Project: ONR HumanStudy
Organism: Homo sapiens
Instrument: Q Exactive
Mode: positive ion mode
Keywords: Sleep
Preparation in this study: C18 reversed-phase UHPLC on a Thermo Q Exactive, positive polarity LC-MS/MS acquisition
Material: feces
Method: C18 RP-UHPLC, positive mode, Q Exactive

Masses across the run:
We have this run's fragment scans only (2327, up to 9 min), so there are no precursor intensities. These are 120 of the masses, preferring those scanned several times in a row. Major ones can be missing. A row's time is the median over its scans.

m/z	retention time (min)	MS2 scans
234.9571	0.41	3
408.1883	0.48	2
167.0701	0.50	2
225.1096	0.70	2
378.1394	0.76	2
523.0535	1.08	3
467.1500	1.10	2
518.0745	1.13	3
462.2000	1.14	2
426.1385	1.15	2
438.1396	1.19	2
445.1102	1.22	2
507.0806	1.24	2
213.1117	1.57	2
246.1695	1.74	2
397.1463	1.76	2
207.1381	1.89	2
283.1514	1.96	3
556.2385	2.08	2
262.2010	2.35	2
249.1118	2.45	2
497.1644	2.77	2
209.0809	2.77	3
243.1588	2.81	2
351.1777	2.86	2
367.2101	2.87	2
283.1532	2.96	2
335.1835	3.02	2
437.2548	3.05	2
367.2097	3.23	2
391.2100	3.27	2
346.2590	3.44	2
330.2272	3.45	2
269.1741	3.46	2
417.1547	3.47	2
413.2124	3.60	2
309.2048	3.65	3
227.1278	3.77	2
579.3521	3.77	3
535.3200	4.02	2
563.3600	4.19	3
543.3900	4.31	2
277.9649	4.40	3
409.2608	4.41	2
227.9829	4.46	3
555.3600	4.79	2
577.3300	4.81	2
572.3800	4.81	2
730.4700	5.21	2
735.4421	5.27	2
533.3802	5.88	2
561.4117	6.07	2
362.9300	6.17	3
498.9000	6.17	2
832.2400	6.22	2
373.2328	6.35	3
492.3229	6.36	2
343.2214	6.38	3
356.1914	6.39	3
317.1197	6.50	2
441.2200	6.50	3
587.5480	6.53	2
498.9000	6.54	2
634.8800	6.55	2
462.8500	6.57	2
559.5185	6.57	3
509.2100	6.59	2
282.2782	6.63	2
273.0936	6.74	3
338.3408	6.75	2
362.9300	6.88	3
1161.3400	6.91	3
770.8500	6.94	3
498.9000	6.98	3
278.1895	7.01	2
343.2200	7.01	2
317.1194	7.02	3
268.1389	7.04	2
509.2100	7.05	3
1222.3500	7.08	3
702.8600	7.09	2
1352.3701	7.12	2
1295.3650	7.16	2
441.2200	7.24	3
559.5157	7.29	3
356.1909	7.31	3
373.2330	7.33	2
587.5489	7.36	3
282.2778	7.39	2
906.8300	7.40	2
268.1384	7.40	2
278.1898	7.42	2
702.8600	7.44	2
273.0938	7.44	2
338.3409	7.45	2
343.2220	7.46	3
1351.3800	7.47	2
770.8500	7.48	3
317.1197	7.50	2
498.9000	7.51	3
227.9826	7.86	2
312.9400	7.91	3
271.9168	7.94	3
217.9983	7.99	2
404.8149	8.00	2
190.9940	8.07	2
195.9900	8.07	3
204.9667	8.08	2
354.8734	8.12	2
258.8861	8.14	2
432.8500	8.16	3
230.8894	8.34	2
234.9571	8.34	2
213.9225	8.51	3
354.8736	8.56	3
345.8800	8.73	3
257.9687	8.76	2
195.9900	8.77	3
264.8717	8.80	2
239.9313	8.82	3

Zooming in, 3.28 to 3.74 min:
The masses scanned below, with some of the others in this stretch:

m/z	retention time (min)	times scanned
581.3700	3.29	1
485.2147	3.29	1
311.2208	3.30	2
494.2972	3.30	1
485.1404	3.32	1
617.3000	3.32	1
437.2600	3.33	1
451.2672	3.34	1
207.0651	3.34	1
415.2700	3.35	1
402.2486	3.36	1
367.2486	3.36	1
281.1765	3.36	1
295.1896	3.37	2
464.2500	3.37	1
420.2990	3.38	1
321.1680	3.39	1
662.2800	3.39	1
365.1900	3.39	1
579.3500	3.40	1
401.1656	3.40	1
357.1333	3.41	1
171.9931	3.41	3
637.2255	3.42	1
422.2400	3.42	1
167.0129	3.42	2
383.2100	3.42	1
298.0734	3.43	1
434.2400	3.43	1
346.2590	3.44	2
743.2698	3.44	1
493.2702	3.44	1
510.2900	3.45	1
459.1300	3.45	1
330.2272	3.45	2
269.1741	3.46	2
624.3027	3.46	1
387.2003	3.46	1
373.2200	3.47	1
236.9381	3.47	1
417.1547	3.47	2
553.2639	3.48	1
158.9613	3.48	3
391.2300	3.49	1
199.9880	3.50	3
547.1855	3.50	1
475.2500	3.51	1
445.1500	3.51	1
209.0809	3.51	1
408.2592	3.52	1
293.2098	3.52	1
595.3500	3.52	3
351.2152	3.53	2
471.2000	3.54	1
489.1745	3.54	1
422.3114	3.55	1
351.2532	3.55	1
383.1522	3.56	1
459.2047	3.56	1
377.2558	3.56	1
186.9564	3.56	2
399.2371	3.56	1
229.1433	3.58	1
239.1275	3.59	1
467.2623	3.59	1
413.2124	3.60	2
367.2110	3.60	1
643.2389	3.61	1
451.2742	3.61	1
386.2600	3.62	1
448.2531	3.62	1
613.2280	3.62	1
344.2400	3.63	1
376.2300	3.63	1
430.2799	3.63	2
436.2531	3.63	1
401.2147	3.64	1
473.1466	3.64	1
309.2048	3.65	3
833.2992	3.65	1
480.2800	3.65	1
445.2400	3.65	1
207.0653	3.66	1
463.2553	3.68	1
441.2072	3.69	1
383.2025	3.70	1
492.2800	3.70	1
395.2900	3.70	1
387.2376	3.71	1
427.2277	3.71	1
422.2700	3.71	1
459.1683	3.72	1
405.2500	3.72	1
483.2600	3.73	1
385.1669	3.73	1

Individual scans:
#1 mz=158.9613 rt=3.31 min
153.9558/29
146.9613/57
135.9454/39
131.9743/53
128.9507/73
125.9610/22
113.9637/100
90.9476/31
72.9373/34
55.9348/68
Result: Likely inorganic or metal-containing ion. Estimated probability 0.80.

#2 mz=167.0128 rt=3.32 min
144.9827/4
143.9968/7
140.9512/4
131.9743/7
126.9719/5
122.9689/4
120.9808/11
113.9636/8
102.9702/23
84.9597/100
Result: Likely inorganic or metal-containing ion. Estimated probability 0.80.

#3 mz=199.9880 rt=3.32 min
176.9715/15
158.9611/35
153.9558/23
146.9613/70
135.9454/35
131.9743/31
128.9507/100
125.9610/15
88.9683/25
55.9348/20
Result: Likely inorganic or metal-containing ion. Estimated probability 0.80.

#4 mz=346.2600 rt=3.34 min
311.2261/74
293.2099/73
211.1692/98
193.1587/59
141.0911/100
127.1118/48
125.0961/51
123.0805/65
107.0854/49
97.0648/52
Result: Ion C18H36NO5+, likely [M+NH4]+ of C18H32O5; structure open. This scan alone may not settle the call. Estimated probability 0.81.
Fragment ions:
  293.2099 C18H29O3+ (2 H2O + NH3 lost)
  211.1692 C13H23O2+
  141.0911 C8H13O2+
  127.1118 C8H15O+
  107.0854 C8H11+
  97.0648 C6H9O+

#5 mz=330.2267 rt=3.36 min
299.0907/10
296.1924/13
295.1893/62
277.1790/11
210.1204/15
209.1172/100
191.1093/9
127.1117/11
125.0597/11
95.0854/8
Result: Ion C17H32NO5+, likely [M+NH4]+ of C17H28O5; structure open. Some main peaks are unassigned, so the spectrum may be mixed.

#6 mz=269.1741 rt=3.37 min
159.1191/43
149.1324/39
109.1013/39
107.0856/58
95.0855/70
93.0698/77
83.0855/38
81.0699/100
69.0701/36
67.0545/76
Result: Tentative formulas, best first: C15H25O4+ 0.85. If C15H25O4+: fragment formulas: 149.1324 C11H17+, 109.1013 C8H13+, 107.0856 C8H11+, 95.0855 C7H11+, 93.0698 C7H9+, 83.0855 C6H11+, 81.0699 C6H9+, 69.0701 C5H9+, 67.0545 C5H7+. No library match.

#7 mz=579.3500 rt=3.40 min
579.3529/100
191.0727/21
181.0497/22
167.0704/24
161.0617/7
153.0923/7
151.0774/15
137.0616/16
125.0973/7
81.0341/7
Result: No confident formula. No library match.

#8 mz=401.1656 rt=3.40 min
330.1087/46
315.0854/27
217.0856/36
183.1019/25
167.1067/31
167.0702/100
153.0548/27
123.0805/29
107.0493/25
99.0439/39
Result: No confident formula. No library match.

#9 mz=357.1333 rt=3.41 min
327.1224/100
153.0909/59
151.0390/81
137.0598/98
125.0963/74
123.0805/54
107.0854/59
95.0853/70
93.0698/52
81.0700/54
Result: Best ion formula, uncertain: C20H21O6+. This scan alone may not settle the call. Estimated probability 0.75.
Fragment ions:
  327.1224 C19H19O5+ (CH2O lost)
  153.0909 C9H13O2+
  151.0390 C8H7O3+
  137.0598 C8H9O2+
  107.0854 C8H11+
  95.0853 C7H11+
  93.0698 C7H9+
  81.0700 C6H9+

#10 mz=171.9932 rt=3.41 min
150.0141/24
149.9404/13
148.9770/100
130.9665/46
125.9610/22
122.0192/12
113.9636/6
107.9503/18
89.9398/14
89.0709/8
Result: Likely inorganic or metal-containing ion. Estimated probability 0.80.

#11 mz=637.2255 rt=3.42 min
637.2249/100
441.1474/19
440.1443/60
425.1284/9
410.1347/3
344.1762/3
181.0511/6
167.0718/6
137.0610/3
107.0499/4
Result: Best ion formula, uncertain: C32H38NaO12+. Estimated probability 0.58. Likely class: Furanoid lignans.
Candidates for C32H38O12 [M+Na]+, with the chance of each:
  buddlenol C, COc1cc(C(O)C(CO)Oc2c(OC)cc(C3OCC4C(c5cc(OC)c(O)c(OC)c5)OCC34)cc2OC)ccc1O 0.14
  COc1cc(C(O)C(CO)Oc2c(OC)cc(C3OC(c4cc(OC)c(O)c(OC)c4)C4COCC34)cc2OC)ccc1O 0.07
  COc1ccc(C(O)C(CO)Oc2c(OC)cc(C3OCC4C(c5cc(OC)c(O)c(OC)c5)OCC34)cc2OC)cc1O 0.07
  COc1cc(C(O)C(OC)Oc2c(OC)cc(C3OCC4C(c5cc(OC)c(O)c(OC)c5)OCC34)cc2OC)ccc1O 0.05
  COc1cc(C2OCC3C(c4cc(OC)c(OC(CO)C(O)c5cccc(O)c5OC)c(OC)c4)OCC23)cc(OC)c1O 0.04
  not listed 0.63
Fragment ions:
  637.2249 C32H38NaO12+ precursor
  181.0511 C9H9O4+
  167.0718 C9H11O3+
  137.0610 C8H9O2+
  107.0499 C7H7O+

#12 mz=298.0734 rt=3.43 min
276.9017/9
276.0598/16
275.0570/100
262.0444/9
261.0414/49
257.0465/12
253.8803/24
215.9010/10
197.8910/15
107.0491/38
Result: No confident formula. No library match.

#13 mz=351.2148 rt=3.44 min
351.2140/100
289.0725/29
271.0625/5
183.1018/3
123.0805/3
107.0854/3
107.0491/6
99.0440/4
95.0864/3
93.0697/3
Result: Best ion formula, uncertain: C20H31O5+.

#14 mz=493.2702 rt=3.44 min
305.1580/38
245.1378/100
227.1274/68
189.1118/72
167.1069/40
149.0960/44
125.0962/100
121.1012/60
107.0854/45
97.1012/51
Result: By mass alone: 121.1012 C9H13+, 97.1012 C7H13+. Tentative formulas, best first: C29H37N2O5+ 0.40. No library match.

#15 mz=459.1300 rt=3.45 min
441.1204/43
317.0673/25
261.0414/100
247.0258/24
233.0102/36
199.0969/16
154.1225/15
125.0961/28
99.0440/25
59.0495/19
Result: Best ion formula, uncertain: C16H23N6O8S+. This spectrum alone may not be enough to confirm it. Estimated probability 0.56.
Candidates for C16H22N6O8S [M+H]+, with the chance of each:
  CSc1nc(NC(=O)NC(C(=O)O)C(C)O)c2ncn(C3OC(CO)C(O)C3O)c2n1 0.39
  not listed 0.61
Fragment ions:
  441.1204 C16H21N6O7S+ (H2O lost)
  154.1225 C9H16NO+
  99.0440 C5H7O2+
  59.0495 C3H7O+

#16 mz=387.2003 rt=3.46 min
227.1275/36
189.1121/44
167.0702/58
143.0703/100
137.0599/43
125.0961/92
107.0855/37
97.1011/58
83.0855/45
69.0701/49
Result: By mass alone: 107.0855 C8H11+, 97.1011 C7H13+, 83.0855 C6H11+, 69.0701 C5H9+. Tentative formulas, best first: C19H31O8+ 0.30. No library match.

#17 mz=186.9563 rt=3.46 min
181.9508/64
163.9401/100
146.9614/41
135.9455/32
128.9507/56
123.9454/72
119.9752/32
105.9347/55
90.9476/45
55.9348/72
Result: Likely inorganic or metal-containing ion. Estimated probability 0.80.

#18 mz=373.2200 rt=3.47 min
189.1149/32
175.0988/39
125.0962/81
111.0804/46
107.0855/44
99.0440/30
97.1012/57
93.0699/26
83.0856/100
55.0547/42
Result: Best ion formula, uncertain: C19H33O7+. Estimated probability 0.88.
Fragment ions:
  111.0804 C7H11O+
  107.0855 C8H11+
  99.0440 C5H7O2+
  97.1012 C7H13+
  93.0699 C7H9+
  83.0856 C6H11+
  55.0547 C4H7+

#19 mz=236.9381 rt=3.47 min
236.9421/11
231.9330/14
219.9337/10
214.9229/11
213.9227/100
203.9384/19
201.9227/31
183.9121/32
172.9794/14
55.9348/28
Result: Likely inorganic or metal-containing ion. Estimated probability 0.80.

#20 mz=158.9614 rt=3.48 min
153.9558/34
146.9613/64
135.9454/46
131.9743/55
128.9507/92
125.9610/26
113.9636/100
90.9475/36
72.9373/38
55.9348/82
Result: Likely salt cluster ion. Estimated probability 0.80.

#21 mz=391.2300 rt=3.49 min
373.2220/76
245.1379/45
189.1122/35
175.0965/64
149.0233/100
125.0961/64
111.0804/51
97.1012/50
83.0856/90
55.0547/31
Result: Best ion formula, uncertain: C19H35O8+.
Fragment ions:
  373.2220 C19H33O7+ (H2O lost)
  245.1379 C12H21O5+
  189.1122 C9H17O4+
  175.0965 C8H15O4+
  149.0233 C8H5O3+
  111.0804 C7H11O+
  97.1012 C7H13+
  83.0856 C6H11+
  55.0547 C4H7+

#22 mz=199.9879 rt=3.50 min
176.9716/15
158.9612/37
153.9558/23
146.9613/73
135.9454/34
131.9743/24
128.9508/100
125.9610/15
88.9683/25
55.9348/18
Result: Likely inorganic or metal-containing ion. Estimated probability 0.80.

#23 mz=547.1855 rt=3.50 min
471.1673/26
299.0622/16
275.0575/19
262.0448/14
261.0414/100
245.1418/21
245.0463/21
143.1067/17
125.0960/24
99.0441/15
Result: No confident formula. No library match.

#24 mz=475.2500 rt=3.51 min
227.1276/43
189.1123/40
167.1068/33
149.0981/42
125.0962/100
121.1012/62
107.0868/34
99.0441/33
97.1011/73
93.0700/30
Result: By mass alone: 121.1012 C9H13+, 107.0868 C8H11+, 97.1011 C7H13+, 93.0700 C7H9+. Tentative formulas, best first: C27H39O5S+ 0.24. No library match.

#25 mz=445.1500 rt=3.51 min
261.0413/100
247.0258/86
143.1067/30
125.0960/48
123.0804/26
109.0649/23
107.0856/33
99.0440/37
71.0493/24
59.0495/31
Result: By mass alone: 107.0856 C8H11+, 59.0495 C3H7O+. Tentative formulas, best first: C23H25O9+ 0.20. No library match.

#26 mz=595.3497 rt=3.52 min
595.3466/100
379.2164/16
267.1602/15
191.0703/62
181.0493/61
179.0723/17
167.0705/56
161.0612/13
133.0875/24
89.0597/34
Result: By mass alone: 89.0597 C4H9O2+. Commonly read as 89.0597 (polyethylene glycol unit), though other structures fit. No confident formula. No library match.

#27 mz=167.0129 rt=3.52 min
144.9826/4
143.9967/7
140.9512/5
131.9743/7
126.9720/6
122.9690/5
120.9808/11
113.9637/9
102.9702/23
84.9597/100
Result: Likely inorganic or metal-containing ion. Estimated probability 0.80.

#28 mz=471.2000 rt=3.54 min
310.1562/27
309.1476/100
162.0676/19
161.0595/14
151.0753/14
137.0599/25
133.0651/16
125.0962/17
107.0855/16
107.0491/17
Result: Best ion formula, uncertain: C26H31O8+. Estimated probability 0.75.
Fragment ions:
  309.1476 C20H21O3+
  161.0595 C10H9O2+
  151.0753 C9H11O2+
  137.0599 C8H9O2+
  133.0651 C9H9O+
  107.0855 C8H11+
  107.0491 C7H7O+

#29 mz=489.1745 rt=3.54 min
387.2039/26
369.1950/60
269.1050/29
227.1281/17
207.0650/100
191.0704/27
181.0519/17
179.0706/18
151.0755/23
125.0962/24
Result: No confident formula. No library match.

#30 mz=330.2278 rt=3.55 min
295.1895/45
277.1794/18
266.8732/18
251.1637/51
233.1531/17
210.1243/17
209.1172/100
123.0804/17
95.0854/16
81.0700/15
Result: Ion C17H32NO5+, likely [M+NH4]+ of C17H28O5; structure open. Estimated probability 0.79.
Fragment ions:
  295.1895 C17H27O4+ (H2O + NH3 lost)
  277.1794 C17H25O3+ (2 H2O + NH3 lost)
  251.1637 C15H23O3+
  233.1531 C15H21O2+
  95.0854 C7H11+
  81.0700 C6H9+

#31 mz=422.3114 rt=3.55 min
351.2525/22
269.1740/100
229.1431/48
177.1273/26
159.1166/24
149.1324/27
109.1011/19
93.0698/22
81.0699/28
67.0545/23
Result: Ion formula C21H44NO7+; adduct and structure open. Estimated probability 0.97.
Fragment ions:
  351.2525 C21H35O4+
  229.1431 C12H21O4+
  177.1273 C12H17O+
  159.1166 C12H15+
  149.1324 C11H17+
  109.1011 C8H13+
  93.0698 C7H9+
  81.0699 C6H9+
  67.0545 C5H7+

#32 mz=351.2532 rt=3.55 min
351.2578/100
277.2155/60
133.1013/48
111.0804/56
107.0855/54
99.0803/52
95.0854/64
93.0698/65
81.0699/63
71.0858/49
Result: Ion C21H35O4+, likely [M+H]+ of C21H34O4; structure open. Estimated probability 0.74.
Fragment ions:
  277.2155 C18H29O2+ (C3H6O2 lost)
  133.1013 C10H13+
  111.0804 C7H11O+
  107.0855 C8H11+
  99.0803 C6H11O+
  95.0854 C7H11+
  93.0698 C7H9+
  81.0699 C6H9+
  71.0858 C5H11+

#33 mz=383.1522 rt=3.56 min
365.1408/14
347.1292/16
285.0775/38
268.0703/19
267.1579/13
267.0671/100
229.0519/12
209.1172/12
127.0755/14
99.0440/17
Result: Neutral losses: H2O to 365.1408, 2 H2O to 347.1292. No confident formula. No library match.

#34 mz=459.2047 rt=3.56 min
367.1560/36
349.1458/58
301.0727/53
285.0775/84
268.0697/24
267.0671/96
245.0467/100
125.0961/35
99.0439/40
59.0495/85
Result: By mass alone: 59.0495 C3H7O+. No confident formula. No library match.

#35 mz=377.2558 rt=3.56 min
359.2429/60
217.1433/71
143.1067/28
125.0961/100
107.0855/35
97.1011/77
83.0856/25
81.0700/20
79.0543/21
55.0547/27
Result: Best ion formula, uncertain: C19H37O7+.
Fragment ions:
  359.2429 C19H35O6+ (H2O lost)
  217.1433 C11H21O4+
  143.1067 C8H15O2+
  107.0855 C8H11+
  97.1011 C7H13+
  83.0856 C6H11+
  81.0700 C6H9+
  79.0543 C6H7+
  55.0547 C4H7+

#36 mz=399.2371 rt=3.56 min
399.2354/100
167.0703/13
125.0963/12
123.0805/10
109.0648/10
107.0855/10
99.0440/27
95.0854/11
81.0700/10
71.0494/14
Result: Best ion formula, uncertain: C21H35O7+. This scan alone may not settle the call. Estimated probability 0.72.
Fragment ions:
  399.2354 C21H35O7+ precursor
  167.0703 C9H11O3+
  109.0648 C7H9O+
  107.0855 C8H11+
  99.0440 C5H7O2+
  95.0854 C7H11+
  81.0700 C6H9+
  71.0494 C4H7O+

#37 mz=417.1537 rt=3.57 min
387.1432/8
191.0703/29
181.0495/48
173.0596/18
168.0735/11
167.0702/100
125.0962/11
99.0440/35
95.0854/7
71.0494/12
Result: Ion C22H25O8+, likely [M+H]+ of C22H24O8; structure open. Estimated probability 0.79.
Candidates, with the chance of each:
  COc1cc(C2OCC3C(c4cc(OC)c5c(c4)OCO5)OCC23)cc(OC)c1O as [M+H]+ 0.07
  COc1cc(C2OCC3C(c4cc(OC)c(O)c(OC)c4)OCC23)cc(C=O)c1O as [M+H]+ 0.04
  Ciwujiatone, COc1cc(C(=O)C2COC(c3cc(OC)c(O)c(OC)c3)C2CO)cc(OC)c1O as [M+H-H2O]+ 0.04
  1-Acetoxypinoresinol, COc1cc(C2OCC3(OC(C)=O)C(c4ccc(O)c(OC)c4)OCC23)ccc1O as [M+H]+ 0.04
  not listed 0.81
Fragment ions:
  387.1432 C21H23O7+ (CH2O lost)
  191.0703 C11H11O3+
  181.0495 C9H9O4+
  173.0596 C11H9O2+
  167.0702 C9H11O3+
  99.0440 C5H7O2+
  95.0854 C7H11+
  71.0494 C4H7O+

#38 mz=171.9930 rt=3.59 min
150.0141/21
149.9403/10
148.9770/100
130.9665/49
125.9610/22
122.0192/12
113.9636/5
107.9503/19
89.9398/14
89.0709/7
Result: Likely inorganic or metal-containing ion. Estimated probability 0.80.

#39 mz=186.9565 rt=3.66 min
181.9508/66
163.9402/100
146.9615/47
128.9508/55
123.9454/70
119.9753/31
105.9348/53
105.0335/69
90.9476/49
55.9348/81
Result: Likely inorganic or metal-containing ion. Estimated probability 0.80.

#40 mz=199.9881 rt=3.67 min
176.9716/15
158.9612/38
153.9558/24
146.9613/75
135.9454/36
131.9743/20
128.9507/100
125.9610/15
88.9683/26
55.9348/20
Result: Likely inorganic or metal-containing ion. Estimated probability 0.80.

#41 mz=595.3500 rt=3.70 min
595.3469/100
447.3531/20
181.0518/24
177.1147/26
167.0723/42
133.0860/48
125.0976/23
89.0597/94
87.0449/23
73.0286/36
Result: By mass alone: 89.0597 C4H9O2+, 87.0449 C4H7O2+, 73.0286 C3H5O2+. Commonly read as 89.0597 (polyethylene glycol unit), though other structures fit. No confident formula. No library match.

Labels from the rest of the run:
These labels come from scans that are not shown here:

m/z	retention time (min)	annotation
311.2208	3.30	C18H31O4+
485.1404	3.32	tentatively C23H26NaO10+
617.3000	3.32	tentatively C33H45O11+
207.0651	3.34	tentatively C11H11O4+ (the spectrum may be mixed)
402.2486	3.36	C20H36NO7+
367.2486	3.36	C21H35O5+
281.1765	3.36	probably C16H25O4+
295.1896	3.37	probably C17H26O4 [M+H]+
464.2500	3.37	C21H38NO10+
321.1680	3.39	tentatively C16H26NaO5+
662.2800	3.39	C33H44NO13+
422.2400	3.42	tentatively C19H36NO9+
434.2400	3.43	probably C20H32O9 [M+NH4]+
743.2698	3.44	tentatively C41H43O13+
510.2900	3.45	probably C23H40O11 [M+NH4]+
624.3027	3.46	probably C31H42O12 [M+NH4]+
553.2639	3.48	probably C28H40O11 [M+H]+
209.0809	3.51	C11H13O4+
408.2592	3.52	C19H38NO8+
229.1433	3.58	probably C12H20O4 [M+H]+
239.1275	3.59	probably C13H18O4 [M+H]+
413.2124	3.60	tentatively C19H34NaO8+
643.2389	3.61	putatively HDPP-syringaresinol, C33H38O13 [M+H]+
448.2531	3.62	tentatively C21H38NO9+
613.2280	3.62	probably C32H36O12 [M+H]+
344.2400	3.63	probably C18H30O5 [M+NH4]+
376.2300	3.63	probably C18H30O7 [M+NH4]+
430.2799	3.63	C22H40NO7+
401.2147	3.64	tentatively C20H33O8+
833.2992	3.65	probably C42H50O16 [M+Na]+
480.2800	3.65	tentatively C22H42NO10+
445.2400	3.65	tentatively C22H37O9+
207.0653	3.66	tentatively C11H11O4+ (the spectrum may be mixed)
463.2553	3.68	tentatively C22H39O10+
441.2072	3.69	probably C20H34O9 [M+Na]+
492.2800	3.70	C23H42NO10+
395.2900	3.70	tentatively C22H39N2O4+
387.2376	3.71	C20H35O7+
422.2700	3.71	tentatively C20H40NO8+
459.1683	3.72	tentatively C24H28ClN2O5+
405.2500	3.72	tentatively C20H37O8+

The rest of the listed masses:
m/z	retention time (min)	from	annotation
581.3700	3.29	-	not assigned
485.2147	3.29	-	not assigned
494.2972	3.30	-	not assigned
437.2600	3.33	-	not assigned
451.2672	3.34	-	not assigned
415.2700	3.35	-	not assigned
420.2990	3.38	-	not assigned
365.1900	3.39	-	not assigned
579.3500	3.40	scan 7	not assigned
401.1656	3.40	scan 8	not assigned
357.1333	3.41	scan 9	tentatively C20H21O6+
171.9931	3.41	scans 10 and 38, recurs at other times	probably an inorganic or metal-containing ion (perhaps background, or a peak's tail)
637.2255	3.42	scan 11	tentatively C32H38NaO12+
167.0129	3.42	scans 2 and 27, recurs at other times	probably an inorganic or metal-containing ion (perhaps background, or a peak's tail)
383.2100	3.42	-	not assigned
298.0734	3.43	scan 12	not assigned
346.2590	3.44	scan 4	probably C18H32O5 [M+NH4]+
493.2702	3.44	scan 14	not assigned
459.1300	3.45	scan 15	tentatively C16H23N6O8S+
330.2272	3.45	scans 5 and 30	probably C17H28O5 [M+NH4]+ (the spectrum may be mixed)
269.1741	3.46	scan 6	not assigned
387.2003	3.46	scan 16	not assigned
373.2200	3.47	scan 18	tentatively C19H33O7+
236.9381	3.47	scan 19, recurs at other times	probably an inorganic or metal-containing ion (perhaps background, or a peak's tail)
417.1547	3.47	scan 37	probably C22H24O8 [M+H]+
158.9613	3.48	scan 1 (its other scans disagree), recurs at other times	probably an inorganic or metal-containing ion (perhaps background, or a peak's tail)
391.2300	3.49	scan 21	tentatively C19H35O8+
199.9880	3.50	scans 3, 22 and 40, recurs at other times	probably an inorganic or metal-containing ion (perhaps background, or a peak's tail)
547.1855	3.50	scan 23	not assigned
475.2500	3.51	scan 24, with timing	probably [M+H-H2O]+ of the molecule that gives 510.2900 (C23H40O11)
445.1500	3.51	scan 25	not assigned
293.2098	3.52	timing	probably [M+H-2H2O]+ of the molecule that gives 346.2590 (C18H32O5)
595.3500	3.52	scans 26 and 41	not assigned
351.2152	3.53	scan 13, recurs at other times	tentatively C20H31O5+ (perhaps background, or a peak's tail)
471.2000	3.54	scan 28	tentatively C26H31O8+
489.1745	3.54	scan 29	not assigned
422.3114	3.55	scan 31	C21H44NO7+
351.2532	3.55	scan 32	probably C21H34O4 [M+H]+
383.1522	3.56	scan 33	not assigned
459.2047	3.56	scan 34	not assigned
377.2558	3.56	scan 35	tentatively C19H37O7+
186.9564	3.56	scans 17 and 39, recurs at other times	probably an inorganic or metal-containing ion (perhaps background, or a peak's tail)
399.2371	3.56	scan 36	tentatively C21H35O7+
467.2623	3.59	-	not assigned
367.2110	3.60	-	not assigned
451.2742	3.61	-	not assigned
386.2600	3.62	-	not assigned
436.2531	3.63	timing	probably [M+NH4]+ of the molecule that gives 441.2072 (C20H34O9)
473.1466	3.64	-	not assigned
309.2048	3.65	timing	probably [M+H-H2O]+ of the molecule that gives 344.2400 (C18H30O5)
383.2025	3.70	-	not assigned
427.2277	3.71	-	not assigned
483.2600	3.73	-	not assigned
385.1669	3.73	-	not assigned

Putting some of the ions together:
- At 3.44 min, 2 masses probably come from one molecule, C18H32O5: 346.2590 [M+NH4]+ and 293.2098 [M+H-2H2O]+.
- At 3.45 min, 2 masses probably come from one molecule, C23H40O11: 510.2900 [M+NH4]+ and 475.2500 [M+H-H2O]+.
- At 3.63 min, 2 masses probably come from one molecule, C18H30O5: 344.2400 [M+NH4]+ and 309.2048 [M+H-H2O]+.
- At 3.69 min, 2 masses probably come from one molecule, C20H34O9: 441.2072 [M+Na]+ and 436.2531 [M+NH4]+.